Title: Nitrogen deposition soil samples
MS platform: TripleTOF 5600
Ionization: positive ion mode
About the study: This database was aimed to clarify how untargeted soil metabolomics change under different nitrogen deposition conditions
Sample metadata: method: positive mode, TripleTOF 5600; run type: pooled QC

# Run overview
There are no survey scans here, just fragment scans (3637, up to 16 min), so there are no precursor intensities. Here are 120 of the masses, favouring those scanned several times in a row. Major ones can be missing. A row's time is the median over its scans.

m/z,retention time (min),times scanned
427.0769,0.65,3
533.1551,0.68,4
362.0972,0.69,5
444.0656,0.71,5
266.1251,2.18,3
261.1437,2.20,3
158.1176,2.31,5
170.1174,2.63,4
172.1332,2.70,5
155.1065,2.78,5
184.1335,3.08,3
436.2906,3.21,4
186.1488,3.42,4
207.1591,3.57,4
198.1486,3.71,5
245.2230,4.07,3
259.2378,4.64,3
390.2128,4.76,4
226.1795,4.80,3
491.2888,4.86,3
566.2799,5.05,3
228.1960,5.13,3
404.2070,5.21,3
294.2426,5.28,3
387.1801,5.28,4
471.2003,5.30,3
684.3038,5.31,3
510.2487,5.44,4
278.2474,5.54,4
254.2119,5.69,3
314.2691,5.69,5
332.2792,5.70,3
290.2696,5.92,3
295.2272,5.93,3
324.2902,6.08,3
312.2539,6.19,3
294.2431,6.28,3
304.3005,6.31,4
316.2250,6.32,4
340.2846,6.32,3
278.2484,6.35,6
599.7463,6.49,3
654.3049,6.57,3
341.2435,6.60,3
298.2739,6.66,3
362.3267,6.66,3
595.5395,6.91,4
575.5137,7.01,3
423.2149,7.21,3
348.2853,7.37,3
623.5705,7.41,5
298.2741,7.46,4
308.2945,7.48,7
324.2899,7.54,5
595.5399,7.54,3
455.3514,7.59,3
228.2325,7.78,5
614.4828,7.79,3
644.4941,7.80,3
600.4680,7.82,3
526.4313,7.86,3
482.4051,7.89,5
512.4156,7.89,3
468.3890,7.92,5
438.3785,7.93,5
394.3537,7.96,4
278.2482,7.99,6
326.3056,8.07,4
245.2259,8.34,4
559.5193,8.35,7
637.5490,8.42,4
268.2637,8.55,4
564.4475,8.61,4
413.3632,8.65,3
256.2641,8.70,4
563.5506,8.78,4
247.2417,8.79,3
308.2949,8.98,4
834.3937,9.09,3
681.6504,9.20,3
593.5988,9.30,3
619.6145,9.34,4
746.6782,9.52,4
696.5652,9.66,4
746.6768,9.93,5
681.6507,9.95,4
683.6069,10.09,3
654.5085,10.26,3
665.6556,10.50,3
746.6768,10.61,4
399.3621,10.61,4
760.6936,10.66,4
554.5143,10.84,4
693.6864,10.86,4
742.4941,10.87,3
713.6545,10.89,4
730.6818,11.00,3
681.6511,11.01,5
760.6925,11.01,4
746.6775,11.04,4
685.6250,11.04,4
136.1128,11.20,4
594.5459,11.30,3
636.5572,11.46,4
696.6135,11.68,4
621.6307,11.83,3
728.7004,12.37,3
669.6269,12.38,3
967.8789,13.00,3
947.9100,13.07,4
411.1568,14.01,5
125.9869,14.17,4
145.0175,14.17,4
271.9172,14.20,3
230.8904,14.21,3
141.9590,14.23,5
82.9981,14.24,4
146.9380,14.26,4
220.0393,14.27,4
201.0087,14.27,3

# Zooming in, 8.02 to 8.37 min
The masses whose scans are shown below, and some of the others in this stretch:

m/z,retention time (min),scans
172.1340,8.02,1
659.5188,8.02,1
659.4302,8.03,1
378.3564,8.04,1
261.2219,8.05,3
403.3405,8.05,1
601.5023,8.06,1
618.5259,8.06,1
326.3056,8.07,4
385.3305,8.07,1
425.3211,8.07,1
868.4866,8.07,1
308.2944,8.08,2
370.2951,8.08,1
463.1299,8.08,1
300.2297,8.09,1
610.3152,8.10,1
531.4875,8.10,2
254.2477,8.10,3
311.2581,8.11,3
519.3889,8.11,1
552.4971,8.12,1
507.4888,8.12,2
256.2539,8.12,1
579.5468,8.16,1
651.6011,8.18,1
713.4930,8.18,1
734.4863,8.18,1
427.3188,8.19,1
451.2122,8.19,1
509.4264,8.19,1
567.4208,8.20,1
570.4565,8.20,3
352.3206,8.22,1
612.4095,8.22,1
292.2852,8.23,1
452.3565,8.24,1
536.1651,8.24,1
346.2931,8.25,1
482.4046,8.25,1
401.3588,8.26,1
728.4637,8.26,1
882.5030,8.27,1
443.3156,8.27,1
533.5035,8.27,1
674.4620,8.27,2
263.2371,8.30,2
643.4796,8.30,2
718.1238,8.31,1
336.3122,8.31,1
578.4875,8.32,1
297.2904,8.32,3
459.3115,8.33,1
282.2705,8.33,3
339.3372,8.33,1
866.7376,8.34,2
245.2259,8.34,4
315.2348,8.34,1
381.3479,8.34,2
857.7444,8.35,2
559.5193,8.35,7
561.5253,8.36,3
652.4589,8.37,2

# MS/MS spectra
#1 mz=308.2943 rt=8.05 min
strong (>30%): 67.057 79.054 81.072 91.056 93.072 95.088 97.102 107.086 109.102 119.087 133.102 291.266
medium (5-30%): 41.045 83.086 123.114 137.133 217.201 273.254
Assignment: Ion formula C20H38NO+; adduct and structure open. This scan alone may not settle the call. Much of the strong signal is not assigned to this ion.

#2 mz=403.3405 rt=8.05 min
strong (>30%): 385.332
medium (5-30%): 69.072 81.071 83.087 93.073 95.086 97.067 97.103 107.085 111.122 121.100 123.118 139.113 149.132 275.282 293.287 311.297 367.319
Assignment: A weak lead: MG 20:0;O, C23H46O5, [M+H]+.
Peaks:
  81.071 C6H9+
  95.086 C7H11+
  107.085 C8H11+
  121.100 C9H13+
  123.118 C9H15+
  139.113 C9H15O+
  149.132 C11H17+
  367.319 C23H43O3+
  385.332 C23H45O4+

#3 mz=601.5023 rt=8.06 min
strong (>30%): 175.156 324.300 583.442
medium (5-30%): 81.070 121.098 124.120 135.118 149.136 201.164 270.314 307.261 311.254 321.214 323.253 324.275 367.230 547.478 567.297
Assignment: Low-mass fragments fit 135.118 C10H15+, 81.070 C6H9+. No confident formula. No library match.

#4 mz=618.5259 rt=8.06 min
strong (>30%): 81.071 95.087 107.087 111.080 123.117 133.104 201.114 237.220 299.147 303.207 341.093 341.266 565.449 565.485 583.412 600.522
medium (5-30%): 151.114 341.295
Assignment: Low-mass fragments fit 123.117 C9H15+, 95.087 C7H11+. No confident formula. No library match.

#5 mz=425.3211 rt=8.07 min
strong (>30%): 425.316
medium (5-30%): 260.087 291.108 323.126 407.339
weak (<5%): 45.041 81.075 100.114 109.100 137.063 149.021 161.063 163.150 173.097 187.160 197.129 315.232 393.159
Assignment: Comes out with scan 2, and together they fit one molecule, C23H46O5, as [M+H]+ there and [M+Na]+ here. From this scan alone: No confident formula. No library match.

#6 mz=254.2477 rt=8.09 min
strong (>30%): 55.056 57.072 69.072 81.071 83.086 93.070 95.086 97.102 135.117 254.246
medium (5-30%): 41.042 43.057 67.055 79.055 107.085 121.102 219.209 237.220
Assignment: Ion formula C16H32NO+; adduct and structure open.
Peaks:
  67.055 C5H7+
  79.055 C6H7+
  81.071 C6H9+
  83.086 C6H11+
  93.070 C7H9+
  95.086 C7H11+
  97.102 C7H13+
  107.085 C8H11+
  121.102 C9H13+
  135.117 C10H15+
  219.209 C16H27+
  237.220 C16H29O+
  254.246 C16H32NO+ precursor

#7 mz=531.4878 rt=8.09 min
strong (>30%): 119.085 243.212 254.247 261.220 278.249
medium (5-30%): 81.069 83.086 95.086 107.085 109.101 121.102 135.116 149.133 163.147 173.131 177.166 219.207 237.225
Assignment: Formula candidates: C34H63N2O2+ 0.69. If right, neutral C34H62N2O2, [M+H]+. Under C34H63N2O2+: peaks explained: 278.249 C18H32NO+, 261.220 C18H29O+, 254.247 C16H32NO+, 243.212 C18H27+, 219.207 C11H27N2O2+, 149.133 C11H17+, 135.116 C10H15+, 121.102 C9H13+, 119.085 C9H11+, 109.101 C8H13+, 107.085 C8H11+, 95.086 C7H11+, 83.086 C6H11+, 81.069 C6H9+. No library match.

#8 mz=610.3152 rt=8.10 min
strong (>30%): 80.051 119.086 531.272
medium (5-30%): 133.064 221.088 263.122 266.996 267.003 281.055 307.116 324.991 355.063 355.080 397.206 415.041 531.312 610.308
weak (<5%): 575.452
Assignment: Low-mass fragments fit 119.086 C9H11+, 80.051 C5H6N+. No confident formula. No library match.

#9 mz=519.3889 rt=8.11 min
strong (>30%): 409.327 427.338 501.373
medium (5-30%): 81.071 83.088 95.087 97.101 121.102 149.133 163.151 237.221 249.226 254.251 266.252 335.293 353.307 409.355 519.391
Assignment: Ion formula C28H55O8+; adduct and structure open. This ion alone may not settle the call.

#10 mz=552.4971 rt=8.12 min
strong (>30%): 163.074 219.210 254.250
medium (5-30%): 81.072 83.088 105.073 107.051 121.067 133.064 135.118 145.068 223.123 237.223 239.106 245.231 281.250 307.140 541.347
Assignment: Ion formula probably C34H66NO4+. This scan alone may not settle the call.
Peaks:
  133.064 C9H9O+
  135.118 C10H15+
  163.074 C10H11O2+
  219.210 C16H27+
  237.223 C16H29O+
  254.250 C16H32NO+
  281.250 C18H33O2+

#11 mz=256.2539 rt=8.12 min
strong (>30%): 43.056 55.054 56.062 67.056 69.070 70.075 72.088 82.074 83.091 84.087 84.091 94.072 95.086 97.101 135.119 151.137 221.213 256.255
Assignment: Low-mass fragments fit 55.054 C4H7+. No confident formula. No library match.

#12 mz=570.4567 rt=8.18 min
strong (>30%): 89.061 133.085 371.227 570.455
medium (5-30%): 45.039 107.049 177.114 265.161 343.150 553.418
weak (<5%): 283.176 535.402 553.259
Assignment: Ion formula C29H64NO9+; adduct and structure open. This scan alone may not settle the call.
Peaks:
  89.061 C4H9O2+
  107.049 C7H7O+
  177.114 C11H15NO+•
  283.176 C12H27O7+
  371.227 C16H35O9+
  570.455 C29H64NO9+ precursor

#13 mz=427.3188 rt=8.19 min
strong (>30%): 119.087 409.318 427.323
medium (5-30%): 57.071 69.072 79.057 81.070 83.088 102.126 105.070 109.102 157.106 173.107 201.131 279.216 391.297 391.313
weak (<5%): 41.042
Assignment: Ion formula probably C28H43O3+.

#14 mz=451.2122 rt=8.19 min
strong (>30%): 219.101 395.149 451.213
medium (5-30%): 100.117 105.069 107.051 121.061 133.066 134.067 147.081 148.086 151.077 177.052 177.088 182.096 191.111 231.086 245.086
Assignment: Neutral losses: C4H8 to 395.149. No confident formula. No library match.

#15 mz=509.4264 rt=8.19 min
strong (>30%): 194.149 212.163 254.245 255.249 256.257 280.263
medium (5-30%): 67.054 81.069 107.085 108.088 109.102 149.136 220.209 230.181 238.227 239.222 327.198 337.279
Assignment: Low-mass fragments fit 109.102 C8H13+. No confident formula. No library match.

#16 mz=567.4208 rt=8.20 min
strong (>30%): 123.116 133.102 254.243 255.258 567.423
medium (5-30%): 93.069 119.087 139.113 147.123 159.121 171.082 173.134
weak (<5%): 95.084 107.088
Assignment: Low-mass fragments fit 147.123 C5H15N4O+, 139.113 C9H15O+, 133.102 C10H13+. No confident formula. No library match.

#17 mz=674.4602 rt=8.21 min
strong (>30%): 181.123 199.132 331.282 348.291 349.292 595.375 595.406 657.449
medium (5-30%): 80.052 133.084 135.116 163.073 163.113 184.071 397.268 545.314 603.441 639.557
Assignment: Ion formula probably C39H64NO8+. This scan alone may not settle the call.

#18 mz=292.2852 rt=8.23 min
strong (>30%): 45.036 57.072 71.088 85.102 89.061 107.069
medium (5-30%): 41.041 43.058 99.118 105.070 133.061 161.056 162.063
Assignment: Ion formula probably C16H38NO3+. This scan alone may not settle the call.

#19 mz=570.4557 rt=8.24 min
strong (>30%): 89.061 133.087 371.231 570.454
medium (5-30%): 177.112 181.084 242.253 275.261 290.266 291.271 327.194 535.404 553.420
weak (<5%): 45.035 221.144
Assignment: C29H64NO9+; most likely C29H60O9 as [M+NH4]+. No structure assigned. This scan alone may not settle the call.
Peaks:
  133.087 C6H13O3+
  177.112 C8H17O4+
  371.231 C16H35O9+
  570.454 C29H64NO9+ precursor
Structure candidates for C29H60O9 [M+NH4]+, most likely first:
  CCCCCCCCCCCC(C)OCCOCCOCCOCCOCCOCCOCCOCCO 19%
  CCCCCCCCCCCCCOCCOCCOCCOCCOCCOCCOCCOCCO 5%
  none of these 76%

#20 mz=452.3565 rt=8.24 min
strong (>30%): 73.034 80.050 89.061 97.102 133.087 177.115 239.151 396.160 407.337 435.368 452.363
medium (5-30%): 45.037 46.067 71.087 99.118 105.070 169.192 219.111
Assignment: Neutral losses: CH3NO to 407.337. Low-mass fragments fit 105.070 C8H9+, 99.118 C7H15+, 97.102 C7H13+, 89.061 C4H9O2+, 80.050 C5H6N+. Often a marker: 89.061 (polyethylene glycol unit); isomers are possible. No confident formula. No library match.

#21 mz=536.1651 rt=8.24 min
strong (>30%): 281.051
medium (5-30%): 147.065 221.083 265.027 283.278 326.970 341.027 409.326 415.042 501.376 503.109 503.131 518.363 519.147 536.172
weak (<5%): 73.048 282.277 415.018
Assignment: Likely siloxane background ion.

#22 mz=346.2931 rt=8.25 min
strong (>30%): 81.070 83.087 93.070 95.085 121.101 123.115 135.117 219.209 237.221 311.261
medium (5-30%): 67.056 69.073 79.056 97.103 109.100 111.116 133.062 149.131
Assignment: C19H40NO4+; most likely C19H36O4 as [M+NH4]+. No structure assigned. Likely class: Glycerolipids.
Peaks:
  79.056 C6H7+
  81.070 C6H9+
  93.070 C7H9+
  95.085 C7H11+
  121.101 C9H13+
  135.117 C10H15+
  149.131 C11H17+
  219.209 C16H27+
  237.221 C16H29O+
  311.261 C19H35O3+

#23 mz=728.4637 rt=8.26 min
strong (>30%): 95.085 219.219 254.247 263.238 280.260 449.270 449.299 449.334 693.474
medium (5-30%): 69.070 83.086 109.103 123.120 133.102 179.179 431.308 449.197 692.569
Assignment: Low-mass fragments fit 133.102 C10H13+, 83.086 C6H11+, 69.070 C5H9+. No confident formula. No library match.

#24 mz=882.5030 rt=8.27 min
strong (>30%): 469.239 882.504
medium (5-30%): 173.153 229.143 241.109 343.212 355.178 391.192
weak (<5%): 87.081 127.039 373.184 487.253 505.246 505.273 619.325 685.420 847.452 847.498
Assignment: Ion formula probably C42H76NO18+.
Peaks:
  87.081 C5H11O+
  127.039 C6H7O3+
  173.153 C10H21O2+
  229.143 C12H21O4+
  241.109 C12H17O5+
  343.212 C18H31O6+
  373.184 C18H29O8+
  391.192 C25H27O4+
  469.239 C31H33O4+
  487.253 C24H39O10+
  505.246 C20H41O14+
  685.420 C36H61O12+
  847.498 C42H73NO16+•
  882.504 C42H76NO18+ precursor

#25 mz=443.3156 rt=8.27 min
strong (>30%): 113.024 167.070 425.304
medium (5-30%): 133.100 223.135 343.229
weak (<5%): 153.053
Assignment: Neutral losses: H2O to 425.304. Low-mass fragments fit 113.024 C5H5O3+. No confident formula. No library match.

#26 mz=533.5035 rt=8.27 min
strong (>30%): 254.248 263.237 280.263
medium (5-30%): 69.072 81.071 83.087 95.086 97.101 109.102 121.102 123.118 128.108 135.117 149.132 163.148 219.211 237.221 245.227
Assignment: Formula candidates: C34H65N2O2+ 0.60. Under C34H65N2O2+: fragments: 280.263 C18H34NO+, 263.237 C18H31O+, 254.248 C16H32NO+, 245.227 C18H29+, 237.221 C16H29O+, 219.211 C16H27+, 163.148 C12H19+, 149.132 C11H17+, 135.117 C10H15+, 128.108 C7H14NO+, 123.118 C9H15+, 121.102 C9H13+, 109.102 C8H13+, 97.101 C7H13+, 95.086 C7H11+, 83.087 C6H11+, 81.071 C6H9+. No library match.

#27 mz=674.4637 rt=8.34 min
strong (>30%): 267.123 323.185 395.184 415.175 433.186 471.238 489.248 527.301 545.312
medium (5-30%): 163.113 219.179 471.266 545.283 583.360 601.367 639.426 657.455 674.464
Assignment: Ion formula C39H64NO8+; adduct and structure open.
Peaks:
  163.113 C11H15O+
  267.123 C14H19O5+
  323.185 C18H27O5+
  433.186 C23H29O8+
  489.248 C27H37O8+
  545.312 C31H45O8+
  639.426 C39H59O7+
  674.464 C39H64NO8+ precursor

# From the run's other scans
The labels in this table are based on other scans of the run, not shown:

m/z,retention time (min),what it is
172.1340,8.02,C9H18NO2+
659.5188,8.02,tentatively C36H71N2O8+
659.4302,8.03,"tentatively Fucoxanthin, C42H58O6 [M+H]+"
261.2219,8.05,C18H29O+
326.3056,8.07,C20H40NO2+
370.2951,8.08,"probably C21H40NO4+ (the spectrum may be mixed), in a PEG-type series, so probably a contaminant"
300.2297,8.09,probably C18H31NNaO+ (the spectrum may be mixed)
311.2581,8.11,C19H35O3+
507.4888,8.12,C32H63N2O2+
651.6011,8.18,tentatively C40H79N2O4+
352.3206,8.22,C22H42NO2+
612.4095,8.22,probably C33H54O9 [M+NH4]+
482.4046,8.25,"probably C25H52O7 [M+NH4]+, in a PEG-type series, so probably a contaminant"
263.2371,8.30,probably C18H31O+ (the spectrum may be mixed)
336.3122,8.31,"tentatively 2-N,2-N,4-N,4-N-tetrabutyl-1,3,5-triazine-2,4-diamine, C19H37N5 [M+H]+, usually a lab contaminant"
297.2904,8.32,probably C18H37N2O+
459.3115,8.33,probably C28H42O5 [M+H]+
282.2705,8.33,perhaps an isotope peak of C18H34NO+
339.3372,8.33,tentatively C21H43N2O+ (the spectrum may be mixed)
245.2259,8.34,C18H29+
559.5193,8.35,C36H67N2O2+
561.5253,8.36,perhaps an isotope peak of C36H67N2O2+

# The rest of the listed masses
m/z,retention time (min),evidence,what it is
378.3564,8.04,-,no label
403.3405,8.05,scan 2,"tentatively MG 20:0;O, C23H46O5 [M+H]+"
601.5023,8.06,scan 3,no label
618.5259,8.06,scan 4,no label
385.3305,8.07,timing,probably [M+H-H2O]+ of the molecule that gives 403.3405 (tentatively MG 20:0;O)
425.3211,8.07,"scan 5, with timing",probably [M+Na]+ of the molecule that gives 403.3405 (tentatively MG 20:0;O)
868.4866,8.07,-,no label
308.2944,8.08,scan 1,probably C20H38NO+ (the spectrum may be mixed)
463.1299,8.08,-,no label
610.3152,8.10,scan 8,no label
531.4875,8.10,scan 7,no label
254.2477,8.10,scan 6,C16H32NO+
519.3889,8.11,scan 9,probably C28H55O8+
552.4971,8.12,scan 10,tentatively C34H66NO4+
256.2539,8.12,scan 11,no label
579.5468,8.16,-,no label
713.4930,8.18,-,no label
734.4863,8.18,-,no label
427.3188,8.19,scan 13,tentatively C28H43O3+
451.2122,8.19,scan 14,no label
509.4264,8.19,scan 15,no label
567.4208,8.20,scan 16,no label
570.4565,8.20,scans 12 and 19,"probably C29H60O9 [M+NH4]+, in a PEG-type series, so probably a contaminant"
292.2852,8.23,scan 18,tentatively C16H38NO3+
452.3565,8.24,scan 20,no label
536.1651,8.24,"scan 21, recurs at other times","probably a siloxane background ion (perhaps background, or a peak's tail)"
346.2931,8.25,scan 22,probably C19H36O4 [M+NH4]+
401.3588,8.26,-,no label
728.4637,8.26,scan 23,no label
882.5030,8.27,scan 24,tentatively C42H76NO18+
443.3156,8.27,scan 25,no label
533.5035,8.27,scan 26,no label
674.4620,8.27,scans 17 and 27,tentatively C39H64NO8+
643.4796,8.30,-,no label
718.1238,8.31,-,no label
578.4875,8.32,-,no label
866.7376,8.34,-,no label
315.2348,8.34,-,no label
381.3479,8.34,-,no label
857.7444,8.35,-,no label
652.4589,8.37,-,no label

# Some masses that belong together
- At 8.05 min, 3 masses probably come from one molecule, tentatively MG 20:0;O (C23H46O5): 403.3405 [M+H]+, 425.3211 [M+Na]+ and 385.3305 [M+H-H2O]+.